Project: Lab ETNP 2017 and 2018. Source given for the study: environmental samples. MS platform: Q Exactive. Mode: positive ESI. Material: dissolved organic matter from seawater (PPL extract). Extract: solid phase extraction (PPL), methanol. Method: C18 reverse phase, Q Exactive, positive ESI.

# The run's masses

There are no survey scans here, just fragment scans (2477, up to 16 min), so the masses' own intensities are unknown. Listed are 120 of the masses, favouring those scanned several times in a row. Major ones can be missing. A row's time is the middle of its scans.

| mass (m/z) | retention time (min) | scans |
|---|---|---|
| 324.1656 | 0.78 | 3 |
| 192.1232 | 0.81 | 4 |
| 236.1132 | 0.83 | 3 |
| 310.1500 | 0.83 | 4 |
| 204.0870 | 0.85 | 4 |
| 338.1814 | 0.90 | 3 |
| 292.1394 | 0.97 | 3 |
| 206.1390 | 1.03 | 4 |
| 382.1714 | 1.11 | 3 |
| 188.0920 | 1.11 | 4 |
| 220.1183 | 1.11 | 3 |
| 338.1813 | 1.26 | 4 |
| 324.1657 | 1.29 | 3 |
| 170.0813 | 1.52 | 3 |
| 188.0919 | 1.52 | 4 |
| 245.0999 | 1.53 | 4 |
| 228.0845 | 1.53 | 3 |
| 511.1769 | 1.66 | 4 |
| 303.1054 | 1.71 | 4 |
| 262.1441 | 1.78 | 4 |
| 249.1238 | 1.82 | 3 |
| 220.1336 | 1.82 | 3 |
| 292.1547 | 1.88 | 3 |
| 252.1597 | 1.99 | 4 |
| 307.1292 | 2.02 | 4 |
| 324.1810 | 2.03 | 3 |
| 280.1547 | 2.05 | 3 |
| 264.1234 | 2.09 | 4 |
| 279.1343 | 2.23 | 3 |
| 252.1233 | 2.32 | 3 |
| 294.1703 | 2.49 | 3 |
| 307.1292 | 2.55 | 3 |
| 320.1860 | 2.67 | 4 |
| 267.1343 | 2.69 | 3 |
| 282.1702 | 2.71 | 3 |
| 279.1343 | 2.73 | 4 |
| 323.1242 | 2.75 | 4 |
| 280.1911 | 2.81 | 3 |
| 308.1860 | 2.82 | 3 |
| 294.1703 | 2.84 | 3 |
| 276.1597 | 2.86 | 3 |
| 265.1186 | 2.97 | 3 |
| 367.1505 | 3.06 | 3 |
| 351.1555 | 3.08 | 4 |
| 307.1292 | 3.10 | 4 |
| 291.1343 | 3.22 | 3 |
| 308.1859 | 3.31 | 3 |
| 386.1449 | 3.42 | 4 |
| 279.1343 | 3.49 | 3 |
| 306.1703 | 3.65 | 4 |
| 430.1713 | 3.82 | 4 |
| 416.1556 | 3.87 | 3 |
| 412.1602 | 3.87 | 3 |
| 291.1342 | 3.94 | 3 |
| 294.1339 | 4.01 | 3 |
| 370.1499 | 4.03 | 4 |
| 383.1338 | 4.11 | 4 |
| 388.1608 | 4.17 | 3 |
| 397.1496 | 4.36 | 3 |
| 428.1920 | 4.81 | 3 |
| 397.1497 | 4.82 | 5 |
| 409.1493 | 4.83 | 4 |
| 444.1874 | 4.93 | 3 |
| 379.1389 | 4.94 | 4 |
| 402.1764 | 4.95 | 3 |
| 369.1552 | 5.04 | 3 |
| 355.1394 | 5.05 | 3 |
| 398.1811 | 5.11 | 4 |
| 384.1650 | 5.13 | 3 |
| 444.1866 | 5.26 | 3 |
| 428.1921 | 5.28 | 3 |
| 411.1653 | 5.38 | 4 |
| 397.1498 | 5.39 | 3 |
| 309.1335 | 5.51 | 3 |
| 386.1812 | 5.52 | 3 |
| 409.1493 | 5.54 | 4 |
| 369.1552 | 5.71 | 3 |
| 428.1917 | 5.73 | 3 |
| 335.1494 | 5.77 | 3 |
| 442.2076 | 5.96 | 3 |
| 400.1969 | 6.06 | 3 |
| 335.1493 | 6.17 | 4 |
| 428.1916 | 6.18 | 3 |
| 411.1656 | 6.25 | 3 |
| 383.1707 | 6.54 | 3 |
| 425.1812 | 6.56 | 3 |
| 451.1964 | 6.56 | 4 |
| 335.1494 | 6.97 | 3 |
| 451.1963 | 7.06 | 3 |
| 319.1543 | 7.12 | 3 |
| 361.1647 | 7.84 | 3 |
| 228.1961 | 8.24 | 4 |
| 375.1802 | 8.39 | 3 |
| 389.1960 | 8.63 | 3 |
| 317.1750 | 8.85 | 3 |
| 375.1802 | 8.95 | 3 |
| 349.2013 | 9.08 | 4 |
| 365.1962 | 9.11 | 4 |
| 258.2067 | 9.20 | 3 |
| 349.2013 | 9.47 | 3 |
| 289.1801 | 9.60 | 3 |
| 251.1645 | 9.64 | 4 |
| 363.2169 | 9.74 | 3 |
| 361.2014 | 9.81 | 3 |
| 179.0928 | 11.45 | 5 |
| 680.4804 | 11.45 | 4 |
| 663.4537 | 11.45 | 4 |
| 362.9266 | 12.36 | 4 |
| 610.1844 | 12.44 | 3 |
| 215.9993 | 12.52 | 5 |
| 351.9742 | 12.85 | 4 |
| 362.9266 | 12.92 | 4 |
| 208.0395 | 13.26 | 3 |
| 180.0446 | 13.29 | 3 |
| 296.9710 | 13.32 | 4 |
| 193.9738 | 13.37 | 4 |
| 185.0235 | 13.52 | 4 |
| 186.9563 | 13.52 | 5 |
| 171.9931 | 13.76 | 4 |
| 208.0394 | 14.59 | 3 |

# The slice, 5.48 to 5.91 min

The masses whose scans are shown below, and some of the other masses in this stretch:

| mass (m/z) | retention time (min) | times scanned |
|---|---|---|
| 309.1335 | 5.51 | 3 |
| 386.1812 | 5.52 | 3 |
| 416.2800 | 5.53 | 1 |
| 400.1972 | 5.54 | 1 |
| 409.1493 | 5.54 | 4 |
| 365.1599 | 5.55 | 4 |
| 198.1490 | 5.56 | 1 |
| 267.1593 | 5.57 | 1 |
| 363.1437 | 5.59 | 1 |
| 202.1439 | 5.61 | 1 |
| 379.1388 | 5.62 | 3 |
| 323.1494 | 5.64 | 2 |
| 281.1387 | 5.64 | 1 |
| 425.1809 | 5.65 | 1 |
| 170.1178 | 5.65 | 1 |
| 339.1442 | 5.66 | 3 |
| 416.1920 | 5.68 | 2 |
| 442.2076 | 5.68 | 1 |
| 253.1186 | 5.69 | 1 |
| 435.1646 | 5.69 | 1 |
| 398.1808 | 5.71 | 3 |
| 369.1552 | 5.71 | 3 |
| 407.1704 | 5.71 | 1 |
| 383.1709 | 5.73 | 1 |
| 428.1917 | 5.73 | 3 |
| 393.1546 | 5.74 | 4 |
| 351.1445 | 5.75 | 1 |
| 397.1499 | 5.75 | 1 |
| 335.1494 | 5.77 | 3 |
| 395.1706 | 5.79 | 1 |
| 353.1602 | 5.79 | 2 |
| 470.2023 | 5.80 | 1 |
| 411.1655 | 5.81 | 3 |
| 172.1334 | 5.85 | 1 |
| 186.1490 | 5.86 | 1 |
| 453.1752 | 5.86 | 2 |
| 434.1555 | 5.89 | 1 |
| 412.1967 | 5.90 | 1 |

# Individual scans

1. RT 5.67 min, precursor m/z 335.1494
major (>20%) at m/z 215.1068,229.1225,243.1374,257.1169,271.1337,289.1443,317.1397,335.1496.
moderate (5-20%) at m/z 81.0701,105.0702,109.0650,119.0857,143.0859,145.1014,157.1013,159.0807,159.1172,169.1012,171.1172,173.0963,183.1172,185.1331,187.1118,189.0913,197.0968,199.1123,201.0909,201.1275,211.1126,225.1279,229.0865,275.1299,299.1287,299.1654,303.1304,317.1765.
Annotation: The ion is C18H23O6+. Estimated probability 1.00.
Peaks: 81.0701 C6H9+ | 105.0702 C8H9+ | 109.0650 C7H9O+ | 119.0857 C9H11+ | 143.0859 C11H11+ | 145.1014 C11H13+ | 157.1013 C12H13+ | 159.0807 C11H11O+ | 159.1172 C12H15+ | 169.1012 C13H13+ | 171.1172 C13H15+ | 173.0963 C12H13O+ | 183.1172 C14H15+ | 185.1331 C14H17+ | 187.1118 C13H15O+ | 189.0913 C12H13O2+ | 197.0968 C14H13O+ | 199.1123 C14H15O+ | 201.0909 C13H13O2+ | 201.1275 C14H17O+ | 211.1126 C15H15O+ | 215.1068 C14H15O2+ | 225.1279 C16H17O+ | 229.0865 C14H13O3+ | 229.1225 C15H17O2+ | 243.1374 C16H19O2+ (C2H4O4 lost) | 257.1169 C16H17O3+ (C2H6O3 lost) | 271.1337 C17H19O3+ (CH2O2 + H2O lost) | 289.1443 C17H21O4+ (CH2O2 lost) | 299.1287 C18H19O4+ (2 H2O lost) | 317.1397 C18H21O5+ (H2O lost) | 335.1496 precursor

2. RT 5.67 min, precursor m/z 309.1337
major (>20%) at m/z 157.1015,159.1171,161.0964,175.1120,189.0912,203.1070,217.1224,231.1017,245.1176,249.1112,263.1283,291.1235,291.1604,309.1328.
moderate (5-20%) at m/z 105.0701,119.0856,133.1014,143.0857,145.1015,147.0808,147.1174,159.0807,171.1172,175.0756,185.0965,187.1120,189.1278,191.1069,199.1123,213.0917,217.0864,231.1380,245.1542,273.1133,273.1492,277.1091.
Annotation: The ion is C16H21O6+. Estimated probability 1.00.
Peaks: 105.0701 C8H9+ | 119.0856 C9H11+ | 133.1014 C10H13+ | 143.0857 C11H11+ | 145.1015 C11H13+ | 147.0808 C10H11O+ | 147.1174 C11H15+ | 157.1015 C12H13+ | 159.0807 C11H11O+ | 159.1171 C12H15+ | 161.0964 C11H13O+ | 171.1172 C13H15+ | 175.0756 C11H11O2+ | 175.1120 C12H15O+ | 185.0965 C13H13O+ | 187.1120 C13H15O+ | 189.0912 C12H13O2+ | 189.1278 C13H17O+ | 191.1069 C12H15O2+ | 199.1123 C14H15O+ | 203.1070 C13H15O2+ | 213.0917 C14H13O2+ | 217.0864 C13H13O3+ (C3H8O3 lost) | 217.1224 C14H17O2+ (C2H4O4 lost) | 231.1017 C14H15O3+ (C2H6O3 lost) | 231.1380 C15H19O2+ (CH2O4 lost) | 245.1176 C15H17O3+ (CH2O2 + H2O lost) | 263.1283 C15H19O4+ (CH2O2 lost) | 273.1133 C16H17O4+ (2 H2O lost) | 291.1235 C16H19O5+ (H2O lost) | 309.1328 precursor

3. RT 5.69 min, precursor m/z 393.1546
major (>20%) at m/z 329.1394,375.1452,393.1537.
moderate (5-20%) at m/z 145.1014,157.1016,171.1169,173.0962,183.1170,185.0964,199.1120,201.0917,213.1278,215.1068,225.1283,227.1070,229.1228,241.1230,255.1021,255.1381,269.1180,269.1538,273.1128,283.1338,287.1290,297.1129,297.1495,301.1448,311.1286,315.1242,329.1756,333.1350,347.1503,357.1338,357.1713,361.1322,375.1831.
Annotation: The ion is C20H25O8+. Estimated probability 1.00.
Peaks: 145.1014 C11H13+ | 157.1016 C12H13+ | 171.1169 C13H15+ | 173.0962 C12H13O+ | 183.1170 C14H15+ | 185.0964 C13H13O+ | 199.1120 C14H15O+ | 201.0917 C13H13O2+ | 213.1278 C15H17O+ | 215.1068 C14H15O2+ | 225.1283 C16H17O+ | 227.1070 C15H15O2+ | 229.1228 C15H17O2+ | 241.1230 C16H17O2+ | 255.1021 C16H15O3+ | 255.1381 C17H19O2+ | 269.1180 C17H17O3+ | 269.1538 C18H21O2+ | 273.1128 C16H17O4+ | 283.1338 C18H19O3+ | 287.1290 C17H19O4+ | 297.1129 C18H17O4+ | 297.1495 C19H21O3+ (CH4O5 lost) | 301.1448 C18H21O4+ (C2H4O4 lost) | 311.1286 C19H19O4+ | 315.1242 C18H19O5+ (C2H6O3 lost) | 329.1394 C19H21O5+ (CH2O2 + H2O lost) | 347.1503 C19H23O6+ (CH2O2 lost) | 357.1338 C20H21O6+ (2 H2O lost) | 375.1452 C20H23O7+ (H2O lost) | 393.1537 precursor

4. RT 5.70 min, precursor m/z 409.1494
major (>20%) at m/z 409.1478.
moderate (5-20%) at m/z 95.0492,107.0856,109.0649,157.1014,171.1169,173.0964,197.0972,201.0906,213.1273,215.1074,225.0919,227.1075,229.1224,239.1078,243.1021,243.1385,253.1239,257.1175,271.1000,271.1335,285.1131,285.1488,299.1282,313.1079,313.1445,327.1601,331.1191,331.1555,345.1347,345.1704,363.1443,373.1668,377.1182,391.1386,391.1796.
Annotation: Likely formula C20H24O9 ([M+H]+, ion C20H25O9+). Estimated probability 0.80.
Peaks: 95.0492 C6H7O+ | 107.0856 C8H11+ | 109.0649 C7H9O+ | 157.1014 C12H13+ | 171.1169 C13H15+ | 173.0964 C12H13O+ | 197.0972 C14H13O+ | 201.0906 C13H13O2+ | 213.1273 C15H17O+ | 215.1074 C14H15O2+ | 225.0919 C15H13O2+ | 227.1075 C15H15O2+ | 229.1224 C15H17O2+ | 239.1078 C16H15O2+ | 243.1021 C15H15O3+ | 243.1385 C16H19O2+ | 257.1175 C16H17O3+ | 271.1335 C17H19O3+ | 285.1131 C17H17O4+ | 285.1488 C18H21O3+ | 299.1282 C18H19O4+ | 313.1079 C18H17O5+ | 313.1445 C19H21O4+ (CH4O5 lost) | 331.1191 C18H19O6+ (C2H6O3 lost) | 331.1555 C19H23O5+ (CH2O4 lost) | 345.1347 C19H21O6+ (CH2O2 + H2O lost) | 363.1443 C19H23O7+ (CH2O2 lost) | 391.1386 C20H23O8+ (H2O lost) | 409.1478 precursor

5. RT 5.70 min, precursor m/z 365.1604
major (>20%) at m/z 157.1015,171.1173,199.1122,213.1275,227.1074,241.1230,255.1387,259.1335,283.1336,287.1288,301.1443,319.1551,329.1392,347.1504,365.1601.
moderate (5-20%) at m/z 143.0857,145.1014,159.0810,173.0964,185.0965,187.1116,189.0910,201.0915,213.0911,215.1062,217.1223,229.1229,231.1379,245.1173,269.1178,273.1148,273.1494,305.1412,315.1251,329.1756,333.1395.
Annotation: The ion is C19H25O7+. Estimated probability 1.00.
Peaks: 143.0857 C11H11+ | 145.1014 C11H13+ | 157.1015 C12H13+ | 159.0810 C11H11O+ | 171.1173 C13H15+ | 173.0964 C12H13O+ | 185.0965 C13H13O+ | 187.1116 C13H15O+ | 189.0910 C12H13O2+ | 199.1122 C14H15O+ | 201.0915 C13H13O2+ | 213.0911 C14H13O2+ | 213.1275 C15H17O+ | 215.1062 C14H15O2+ | 217.1223 C14H17O2+ | 227.1074 C15H15O2+ | 229.1229 C15H17O2+ | 231.1379 C15H19O2+ | 241.1230 C16H17O2+ | 245.1173 C15H17O3+ | 255.1387 C17H19O2+ | 259.1335 C16H19O3+ | 269.1178 C17H17O3+ | 273.1494 C17H21O3+ (C2H4O4 lost) | 283.1336 C18H19O3+ | 287.1288 C17H19O4+ (C2H6O3 lost) | 301.1443 C18H21O4+ (CH2O2 + H2O lost) | 319.1551 C18H23O5+ (CH2O2 lost) | 329.1392 C19H21O5+ (2 H2O lost) | 347.1504 C19H23O6+ (H2O lost) | 365.1601 precursor

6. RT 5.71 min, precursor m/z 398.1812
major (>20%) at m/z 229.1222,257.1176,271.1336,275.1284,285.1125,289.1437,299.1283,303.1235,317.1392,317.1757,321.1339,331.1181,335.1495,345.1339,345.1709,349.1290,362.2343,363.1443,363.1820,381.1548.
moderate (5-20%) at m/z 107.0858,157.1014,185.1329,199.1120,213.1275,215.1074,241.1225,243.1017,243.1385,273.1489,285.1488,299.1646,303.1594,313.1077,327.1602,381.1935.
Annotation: Likely formula C19H24O8 ([M+NH4]+, ion C19H28NO8+). Estimated probability 0.98.
Peaks: 107.0858 C8H11+ | 157.1014 C12H13+ | 185.1329 C14H17+ | 199.1120 C14H15O+ | 213.1275 C15H17O+ | 215.1074 C14H15O2+ | 229.1222 C15H17O2+ | 241.1225 C16H17O2+ | 243.1385 C16H19O2+ | 257.1176 C16H17O3+ | 271.1336 C17H19O3+ | 273.1489 C17H21O3+ | 275.1284 C16H19O4+ | 285.1125 C17H17O4+ | 285.1488 C18H21O3+ | 289.1437 C17H21O4+ | 299.1283 C18H19O4+ | 303.1235 C17H19O5+ | 303.1594 C18H23O4+ (CH5NO4 lost) | 313.1077 C18H17O5+ | 317.1392 C18H21O5+ | 321.1339 C17H21O6+ (C2H7NO2 lost) | 331.1181 C18H19O6+ | 335.1495 C18H23O6+ (CH5NO2 lost) | 345.1339 C19H21O6+ (2 H2O + NH3 lost) | 349.1290 C18H21O7+ | 363.1443 C19H23O7+ (H2O + NH3 lost) | 381.1548 C19H25O8+ (NH3 lost)

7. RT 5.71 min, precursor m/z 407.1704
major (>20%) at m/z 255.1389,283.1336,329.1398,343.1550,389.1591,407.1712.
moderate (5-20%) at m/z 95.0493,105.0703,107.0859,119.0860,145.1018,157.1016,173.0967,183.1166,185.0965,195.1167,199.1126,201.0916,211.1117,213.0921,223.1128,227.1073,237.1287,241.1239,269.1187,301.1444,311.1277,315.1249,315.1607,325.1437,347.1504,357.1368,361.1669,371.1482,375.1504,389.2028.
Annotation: Likely formula C21H26O8 ([M+H]+, ion C21H27O8+). Estimated probability 0.74.
Peaks: 95.0493 C6H7O+ | 105.0703 C8H9+ | 107.0859 C8H11+ | 119.0860 C9H11+ | 145.1018 C11H13+ | 157.1016 C12H13+ | 173.0967 C12H13O+ | 183.1166 C14H15+ | 185.0965 C13H13O+ | 195.1167 C15H15+ | 199.1126 C14H15O+ | 201.0916 C13H13O2+ | 211.1117 C15H15O+ | 213.0921 C14H13O2+ | 223.1128 C16H15O+ | 227.1073 C15H15O2+ | 237.1287 C17H17O+ | 255.1389 C17H19O2+ | 283.1336 C18H19O3+ | 301.1444 C18H21O4+ | 311.1277 C19H19O4+ | 325.1437 C20H21O4+ | 329.1398 C19H21O5+ (C2H6O3 lost) | 343.1550 C20H23O5+ (CH2O2 + H2O lost) | 347.1504 C19H23O6+ (C2H4O2 lost) | 389.1591 C21H25O7+ (H2O lost) | 407.1712 precursor

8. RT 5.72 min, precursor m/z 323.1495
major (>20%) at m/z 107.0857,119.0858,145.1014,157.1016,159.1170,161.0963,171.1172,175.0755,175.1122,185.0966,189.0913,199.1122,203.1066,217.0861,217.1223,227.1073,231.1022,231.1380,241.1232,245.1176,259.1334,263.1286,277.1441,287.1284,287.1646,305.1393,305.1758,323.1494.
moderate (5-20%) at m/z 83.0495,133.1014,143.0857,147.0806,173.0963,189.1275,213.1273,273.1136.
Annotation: The ion is C17H23O6+. Estimated probability 1.00.
Peaks: 83.0495 C5H7O+ | 107.0857 C8H11+ | 119.0858 C9H11+ | 133.1014 C10H13+ | 143.0857 C11H11+ | 145.1014 C11H13+ | 147.0806 C10H11O+ | 157.1016 C12H13+ | 159.1170 C12H15+ | 161.0963 C11H13O+ | 171.1172 C13H15+ | 173.0963 C12H13O+ | 175.0755 C11H11O2+ | 175.1122 C12H15O+ | 185.0966 C13H13O+ | 189.0913 C12H13O2+ | 189.1275 C13H17O+ | 199.1122 C14H15O+ | 203.1066 C13H15O2+ | 213.1273 C15H17O+ | 217.0861 C13H13O3+ | 217.1223 C14H17O2+ | 227.1073 C15H15O2+ | 231.1022 C14H15O3+ (C3H8O3 lost) | 231.1380 C15H19O2+ (C2H4O4 lost) | 241.1232 C16H17O2+ | 245.1176 C15H17O3+ (C2H6O3 lost) | 259.1334 C16H19O3+ (CH2O2 + H2O lost) | 263.1286 C15H19O4+ (C2H4O2 lost) | 273.1136 C16H17O4+ | 277.1441 C16H21O4+ (CH2O2 lost) | 287.1284 C17H19O4+ (2 H2O lost) | 305.1393 C17H21O5+ (H2O lost) | 323.1494 precursor

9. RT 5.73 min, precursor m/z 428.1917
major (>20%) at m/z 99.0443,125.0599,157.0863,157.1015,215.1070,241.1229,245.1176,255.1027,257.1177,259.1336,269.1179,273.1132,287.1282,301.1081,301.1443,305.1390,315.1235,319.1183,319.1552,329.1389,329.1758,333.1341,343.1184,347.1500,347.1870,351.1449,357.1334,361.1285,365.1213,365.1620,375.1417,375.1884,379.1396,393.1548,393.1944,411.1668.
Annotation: The ion is C20H30NO9+. Estimated probability 1.00.
Peaks: 99.0443 C5H7O2+ | 125.0599 C7H9O2+ | 157.0863 C8H13O3+ | 157.1015 C12H13+ | 215.1070 C14H15O2+ | 245.1176 C15H17O3+ | 259.1336 C16H19O3+ | 269.1179 C17H17O3+ | 287.1282 C17H19O4+ | 301.1081 C17H17O5+ | 301.1443 C18H21O4+ | 305.1390 C17H21O5+ | 315.1235 C18H19O5+ | 319.1183 C17H19O6+ | 319.1552 C18H23O5+ | 329.1389 C19H21O5+ | 333.1341 C18H21O6+ | 343.1184 C19H19O6+ | 347.1500 C19H23O6+ | 351.1449 C18H23O7+ (C2H7NO2 lost) | 357.1334 C20H21O6+ | 361.1285 C19H21O7+ | 375.1884 C17H29NO8+• | 379.1396 C19H23O8+ | 393.1548 C20H25O8+ (H2O + NH3 lost) | 411.1668 C20H27O9+ (NH3 lost)

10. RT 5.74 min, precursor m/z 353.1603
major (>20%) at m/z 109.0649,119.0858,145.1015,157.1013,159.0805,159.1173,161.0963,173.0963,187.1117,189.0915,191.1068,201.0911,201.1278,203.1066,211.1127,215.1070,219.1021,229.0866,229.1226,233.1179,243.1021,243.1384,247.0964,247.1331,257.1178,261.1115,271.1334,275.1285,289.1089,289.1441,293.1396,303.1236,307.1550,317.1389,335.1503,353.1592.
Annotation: The ion is C18H25O7+. Estimated probability 0.92.
Peaks: 109.0649 C7H9O+ | 119.0858 C9H11+ | 145.1015 C11H13+ | 157.1013 C12H13+ | 159.0805 C11H11O+ | 159.1173 C12H15+ | 161.0963 C11H13O+ | 173.0963 C12H13O+ | 187.1117 C13H15O+ | 189.0915 C12H13O2+ | 191.1068 C12H15O2+ | 201.0911 C13H13O2+ | 201.1278 C14H17O+ | 203.1066 C13H15O2+ | 211.1127 C15H15O+ | 215.1070 C14H15O2+ | 219.1021 C13H15O3+ | 229.1226 C15H17O2+ | 233.1179 C14H17O3+ | 243.1021 C15H15O3+ | 243.1384 C16H19O2+ | 247.0964 C14H15O4+ | 247.1331 C15H19O3+ | 257.1178 C16H17O3+ | 271.1334 C17H19O3+ | 275.1285 C16H19O4+ (C2H6O3 lost) | 289.1441 C17H21O4+ (CH2O2 + H2O lost) | 293.1396 C16H21O5+ (C2H4O2 lost) | 303.1236 C17H19O5+ | 307.1550 C17H23O5+ (CH2O2 lost) | 317.1389 C18H21O5+ (2 H2O lost) | 335.1503 C18H23O6+ (H2O lost) | 353.1592 precursor

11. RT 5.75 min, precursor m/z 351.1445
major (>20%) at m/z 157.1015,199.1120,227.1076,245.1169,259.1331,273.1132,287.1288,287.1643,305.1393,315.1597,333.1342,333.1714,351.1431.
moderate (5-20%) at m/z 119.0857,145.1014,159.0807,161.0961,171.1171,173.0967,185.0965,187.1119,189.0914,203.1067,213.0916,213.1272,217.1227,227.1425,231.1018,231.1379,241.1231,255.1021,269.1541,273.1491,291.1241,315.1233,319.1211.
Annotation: The ion is C18H23O7+. Estimated probability 0.98.
Peaks: 119.0857 C9H11+ | 145.1014 C11H13+ | 157.1015 C12H13+ | 159.0807 C11H11O+ | 161.0961 C11H13O+ | 171.1171 C13H15+ | 173.0967 C12H13O+ | 185.0965 C13H13O+ | 187.1119 C13H15O+ | 189.0914 C12H13O2+ | 199.1120 C14H15O+ | 203.1067 C13H15O2+ | 213.0916 C14H13O2+ | 213.1272 C15H17O+ | 217.1227 C14H17O2+ | 227.1076 C15H15O2+ | 227.1425 C16H19O+ | 231.1018 C14H15O3+ | 231.1379 C15H19O2+ | 241.1231 C16H17O2+ | 245.1169 C15H17O3+ | 255.1021 C16H15O3+ | 259.1331 C16H19O3+ (C2H4O4 lost) | 273.1132 C16H17O4+ (C2H6O3 lost) | 273.1491 C17H21O3+ (CH2O4 lost) | 287.1288 C17H19O4+ (CH2O2 + H2O lost) | 291.1241 C16H19O5+ (C2H4O2 lost) | 305.1393 C17H21O5+ (CH2O2 lost) | 315.1233 C18H19O5+ (2 H2O lost) | 333.1342 C18H21O6+ (H2O lost) | 351.1431 precursor

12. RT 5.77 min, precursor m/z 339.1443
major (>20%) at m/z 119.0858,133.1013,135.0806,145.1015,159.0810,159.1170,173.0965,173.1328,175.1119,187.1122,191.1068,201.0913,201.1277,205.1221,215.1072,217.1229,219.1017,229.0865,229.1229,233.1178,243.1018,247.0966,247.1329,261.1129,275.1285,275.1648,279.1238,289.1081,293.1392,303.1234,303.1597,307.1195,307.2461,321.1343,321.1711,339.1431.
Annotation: The ion is C17H23O7+. Estimated probability 1.00.
Peaks: 119.0858 C9H11+ | 133.1013 C10H13+ | 135.0806 C9H11O+ | 145.1015 C11H13+ | 159.0810 C11H11O+ | 159.1170 C12H15+ | 173.0965 C12H13O+ | 173.1328 C13H17+ | 175.1119 C12H15O+ | 187.1122 C13H15O+ | 191.1068 C12H15O2+ | 201.0913 C13H13O2+ | 201.1277 C14H17O+ | 205.1221 C13H17O2+ | 215.1072 C14H15O2+ | 217.1229 C14H17O2+ | 219.1017 C13H15O3+ | 229.0865 C14H13O3+ | 229.1229 C15H17O2+ | 233.1178 C14H17O3+ | 243.1018 C15H15O3+ | 247.0966 C14H15O4+ (C3H8O3 lost) | 247.1329 C15H19O3+ (C2H4O4 lost) | 261.1129 C15H17O4+ (C2H6O3 lost) | 275.1285 C16H19O4+ (CH2O2 + H2O lost) | 279.1238 C15H19O5+ (C2H4O2 lost) | 289.1081 C16H17O5+ | 293.1392 C16H21O5+ (CH2O2 lost) | 303.1234 C17H19O5+ (2 H2O lost) | 321.1343 C17H21O6+ (H2O lost) | 339.1431 precursor

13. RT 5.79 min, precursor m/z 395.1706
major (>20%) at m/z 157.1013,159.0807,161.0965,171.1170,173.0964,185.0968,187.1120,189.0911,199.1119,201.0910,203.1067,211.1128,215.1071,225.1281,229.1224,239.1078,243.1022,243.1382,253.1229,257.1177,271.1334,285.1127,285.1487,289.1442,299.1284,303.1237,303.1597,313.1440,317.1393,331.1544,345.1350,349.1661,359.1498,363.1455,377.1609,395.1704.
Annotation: Likely formula C20H26O8 ([M+H]+, ion C20H27O8+). Estimated probability 0.95.
Peaks: 157.1013 C12H13+ | 159.0807 C11H11O+ | 161.0965 C11H13O+ | 171.1170 C13H15+ | 173.0964 C12H13O+ | 185.0968 C13H13O+ | 187.1120 C13H15O+ | 189.0911 C12H13O2+ | 199.1119 C14H15O+ | 201.0910 C13H13O2+ | 203.1067 C13H15O2+ | 211.1128 C15H15O+ | 215.1071 C14H15O2+ | 225.1281 C16H17O+ | 229.1224 C15H17O2+ | 243.1022 C15H15O3+ | 243.1382 C16H19O2+ | 253.1229 C17H17O2+ | 257.1177 C16H17O3+ | 271.1334 C17H19O3+ | 285.1127 C17H17O4+ | 285.1487 C18H21O3+ | 289.1442 C17H21O4+ | 299.1284 C18H19O4+ | 303.1237 C17H19O5+ (C3H8O3 lost) | 303.1597 C18H23O4+ (C2H4O4 lost) | 313.1440 C19H21O4+ | 317.1393 C18H21O5+ (C2H6O3 lost) | 331.1544 C19H23O5+ (CH2O2 + H2O lost) | 349.1661 C19H25O6+ (CH2O2 lost) | 359.1498 C20H23O6+ (2 H2O lost) | 363.1455 C19H23O7+ (CH4O lost) | 377.1609 C20H25O7+ (H2O lost) | 395.1704 precursor

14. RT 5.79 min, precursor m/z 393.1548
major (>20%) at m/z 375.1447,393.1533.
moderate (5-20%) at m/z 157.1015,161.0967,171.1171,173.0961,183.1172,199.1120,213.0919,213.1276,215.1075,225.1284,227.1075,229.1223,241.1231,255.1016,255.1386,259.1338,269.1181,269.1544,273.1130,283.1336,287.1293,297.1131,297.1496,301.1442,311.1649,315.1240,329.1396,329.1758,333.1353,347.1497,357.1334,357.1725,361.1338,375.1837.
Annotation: The ion is C20H25O8+. Estimated probability 1.00.
Peaks: 157.1015 C12H13+ | 161.0967 C11H13O+ | 171.1171 C13H15+ | 173.0961 C12H13O+ | 183.1172 C14H15+ | 199.1120 C14H15O+ | 213.0919 C14H13O2+ | 213.1276 C15H17O+ | 215.1075 C14H15O2+ | 225.1284 C16H17O+ | 227.1075 C15H15O2+ | 229.1223 C15H17O2+ | 241.1231 C16H17O2+ | 255.1016 C16H15O3+ | 255.1386 C17H19O2+ | 259.1338 C16H19O3+ | 269.1181 C17H17O3+ | 269.1544 C18H21O2+ | 273.1130 C16H17O4+ | 283.1336 C18H19O3+ | 297.1131 C18H17O4+ | 297.1496 C19H21O3+ (CH4O5 lost) | 301.1442 C18H21O4+ (C2H4O4 lost) | 315.1240 C18H19O5+ (C2H6O3 lost) | 329.1396 C19H21O5+ (CH2O2 + H2O lost) | 347.1497 C19H23O6+ (CH2O2 lost) | 357.1334 C20H21O6+ (2 H2O lost) | 375.1447 C20H23O7+ (H2O lost) | 393.1533 precursor

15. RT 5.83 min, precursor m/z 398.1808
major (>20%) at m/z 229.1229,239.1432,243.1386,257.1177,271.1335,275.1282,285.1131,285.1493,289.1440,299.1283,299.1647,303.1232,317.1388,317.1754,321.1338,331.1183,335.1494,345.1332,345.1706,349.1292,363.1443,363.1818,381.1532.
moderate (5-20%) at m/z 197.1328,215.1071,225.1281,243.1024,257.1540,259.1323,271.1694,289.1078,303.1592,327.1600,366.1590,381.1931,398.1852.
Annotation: Likely formula C19H24O8 ([M+NH4]+, ion C19H28NO8+). Estimated probability 0.99.
Peaks: 197.1328 C15H17+ | 215.1071 C14H15O2+ | 225.1281 C16H17O+ | 229.1229 C15H17O2+ | 239.1432 C17H19O+ | 243.1386 C16H19O2+ | 257.1177 C16H17O3+ | 257.1540 C17H21O2+ | 271.1335 C17H19O3+ | 271.1694 C18H23O2+ | 275.1282 C16H19O4+ | 285.1131 C17H17O4+ | 285.1493 C18H21O3+ | 289.1078 C16H17O5+ | 289.1440 C17H21O4+ | 299.1283 C18H19O4+ | 303.1232 C17H19O5+ | 303.1592 C18H23O4+ (CH5NO4 lost) | 317.1388 C18H21O5+ | 321.1338 C17H21O6+ (C2H7NO2 lost) | 331.1183 C18H19O6+ | 335.1494 C18H23O6+ (CH5NO2 lost) | 345.1332 C19H21O6+ (2 H2O + NH3 lost) | 349.1292 C18H21O7+ | 363.1443 C19H23O7+ (H2O + NH3 lost) | 398.1852 precursor

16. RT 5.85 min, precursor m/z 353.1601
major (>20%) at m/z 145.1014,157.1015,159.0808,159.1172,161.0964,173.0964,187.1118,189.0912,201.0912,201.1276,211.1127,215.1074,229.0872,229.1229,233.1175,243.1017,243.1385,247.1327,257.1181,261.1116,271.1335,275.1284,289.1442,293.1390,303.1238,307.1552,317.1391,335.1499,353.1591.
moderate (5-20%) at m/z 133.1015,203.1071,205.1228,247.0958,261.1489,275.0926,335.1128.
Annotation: Likely formula C18H24O7 ([M+H]+, ion C18H25O7+). Estimated probability 0.95.
Peaks: 133.1015 C10H13+ | 145.1014 C11H13+ | 157.1015 C12H13+ | 159.0808 C11H11O+ | 159.1172 C12H15+ | 161.0964 C11H13O+ | 173.0964 C12H13O+ | 187.1118 C13H15O+ | 189.0912 C12H13O2+ | 201.0912 C13H13O2+ | 201.1276 C14H17O+ | 203.1071 C13H15O2+ | 205.1228 C13H17O2+ | 211.1127 C15H15O+ | 215.1074 C14H15O2+ | 229.1229 C15H17O2+ | 233.1175 C14H17O3+ | 243.1017 C15H15O3+ | 243.1385 C16H19O2+ | 247.1327 C15H19O3+ | 257.1181 C16H17O3+ | 261.1116 C15H17O4+ (C3H8O3 lost) | 261.1489 C16H21O3+ (C2H4O4 lost) | 271.1335 C17H19O3+ | 275.0926 C15H15O5+ | 275.1284 C16H19O4+ (C2H6O3 lost) | 289.1442 C17H21O4+ (CH2O2 + H2O lost) | 293.1390 C16H21O5+ (C2H4O2 lost) | 303.1238 C17H19O5+ | 307.1552 C17H23O5+ (CH2O2 lost) | 317.1391 C18H21O5+ (2 H2O lost) | 335.1499 C18H23O6+ (H2O lost) | 353.1591 precursor

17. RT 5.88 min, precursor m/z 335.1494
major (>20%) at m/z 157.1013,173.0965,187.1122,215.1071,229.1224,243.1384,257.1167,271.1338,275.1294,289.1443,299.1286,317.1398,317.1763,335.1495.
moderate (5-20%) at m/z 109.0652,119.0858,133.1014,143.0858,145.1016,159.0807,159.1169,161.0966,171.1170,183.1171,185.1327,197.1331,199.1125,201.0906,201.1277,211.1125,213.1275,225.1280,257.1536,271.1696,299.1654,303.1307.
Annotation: The ion is C18H23O6+. Estimated probability 1.00.
Peaks: 109.0652 C7H9O+ | 119.0858 C9H11+ | 133.1014 C10H13+ | 143.0858 C11H11+ | 145.1016 C11H13+ | 157.1013 C12H13+ | 159.0807 C11H11O+ | 159.1169 C12H15+ | 161.0966 C11H13O+ | 171.1170 C13H15+ | 173.0965 C12H13O+ | 183.1171 C14H15+ | 185.1327 C14H17+ | 187.1122 C13H15O+ | 197.1331 C15H17+ | 199.1125 C14H15O+ | 201.0906 C13H13O2+ | 201.1277 C14H17O+ | 211.1125 C15H15O+ | 213.1275 C15H17O+ | 215.1071 C14H15O2+ | 225.1280 C16H17O+ | 229.1224 C15H17O2+ | 243.1384 C16H19O2+ (C2H4O4 lost) | 257.1167 C16H17O3+ (C2H6O3 lost) | 257.1536 C17H21O2+ (CH2O4 lost) | 271.1338 C17H19O3+ (CH2O2 + H2O lost) | 289.1443 C17H21O4+ (CH2O2 lost) | 299.1286 C18H19O4+ (2 H2O lost) | 317.1398 C18H21O5+ (H2O lost) | 335.1495 precursor

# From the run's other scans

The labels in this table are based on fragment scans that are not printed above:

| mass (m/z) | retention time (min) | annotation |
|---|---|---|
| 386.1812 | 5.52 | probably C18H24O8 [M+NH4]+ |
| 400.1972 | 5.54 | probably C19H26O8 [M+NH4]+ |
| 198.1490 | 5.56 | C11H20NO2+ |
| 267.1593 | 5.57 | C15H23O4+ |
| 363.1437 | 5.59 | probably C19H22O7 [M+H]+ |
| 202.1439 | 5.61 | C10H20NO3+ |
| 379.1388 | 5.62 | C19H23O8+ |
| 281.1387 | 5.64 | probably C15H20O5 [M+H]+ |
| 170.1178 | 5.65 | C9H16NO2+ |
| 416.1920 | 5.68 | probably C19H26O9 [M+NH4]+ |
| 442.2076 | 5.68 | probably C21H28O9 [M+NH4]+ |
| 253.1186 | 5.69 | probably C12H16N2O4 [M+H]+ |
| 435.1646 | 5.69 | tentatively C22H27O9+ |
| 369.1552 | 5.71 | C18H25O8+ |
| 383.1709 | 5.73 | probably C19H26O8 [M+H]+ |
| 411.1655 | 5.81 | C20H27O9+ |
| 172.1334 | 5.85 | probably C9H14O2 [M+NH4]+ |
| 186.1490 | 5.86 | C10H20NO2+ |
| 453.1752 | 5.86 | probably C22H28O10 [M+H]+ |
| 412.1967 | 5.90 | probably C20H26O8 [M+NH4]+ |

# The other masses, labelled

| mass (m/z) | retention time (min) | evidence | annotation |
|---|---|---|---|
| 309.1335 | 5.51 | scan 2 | C16H21O6+ |
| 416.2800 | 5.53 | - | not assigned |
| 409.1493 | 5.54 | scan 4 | probably C20H24O9 [M+H]+ |
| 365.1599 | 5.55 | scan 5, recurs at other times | C19H25O7+ (perhaps background, or a peak's tail) |
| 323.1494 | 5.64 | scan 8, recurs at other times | C17H23O6+ (perhaps background, or a peak's tail) |
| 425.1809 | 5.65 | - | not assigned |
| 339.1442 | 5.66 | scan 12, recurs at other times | C17H23O7+ (perhaps background, or a peak's tail) |
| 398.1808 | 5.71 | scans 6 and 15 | probably C19H24O8 [M+NH4]+ |
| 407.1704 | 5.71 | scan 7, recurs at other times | probably C21H26O8 [M+H]+ (perhaps background, or a peak's tail) |
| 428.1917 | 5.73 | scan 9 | C20H30NO9+ |
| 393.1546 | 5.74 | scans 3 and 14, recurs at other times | C20H25O8+ (perhaps background, or a peak's tail) |
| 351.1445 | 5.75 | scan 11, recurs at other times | C18H23O7+ (perhaps background, or a peak's tail) |
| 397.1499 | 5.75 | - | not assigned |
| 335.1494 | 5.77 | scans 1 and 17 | C18H23O6+ |
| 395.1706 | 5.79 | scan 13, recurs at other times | probably C20H26O8 [M+H]+ (perhaps background, or a peak's tail) |
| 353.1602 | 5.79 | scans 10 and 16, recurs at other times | probably C18H24O7 [M+H]+ (perhaps background, or a peak's tail) |
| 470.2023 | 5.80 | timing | probably [M+NH4]+ of the molecule that gives 453.1752 (C22H28O10) |
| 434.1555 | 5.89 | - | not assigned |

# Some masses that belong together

- At 5.86 min, 2 masses probably come from one molecule, C22H28O10: 453.1752 [M+H]+ and 470.2023 [M+NH4]+.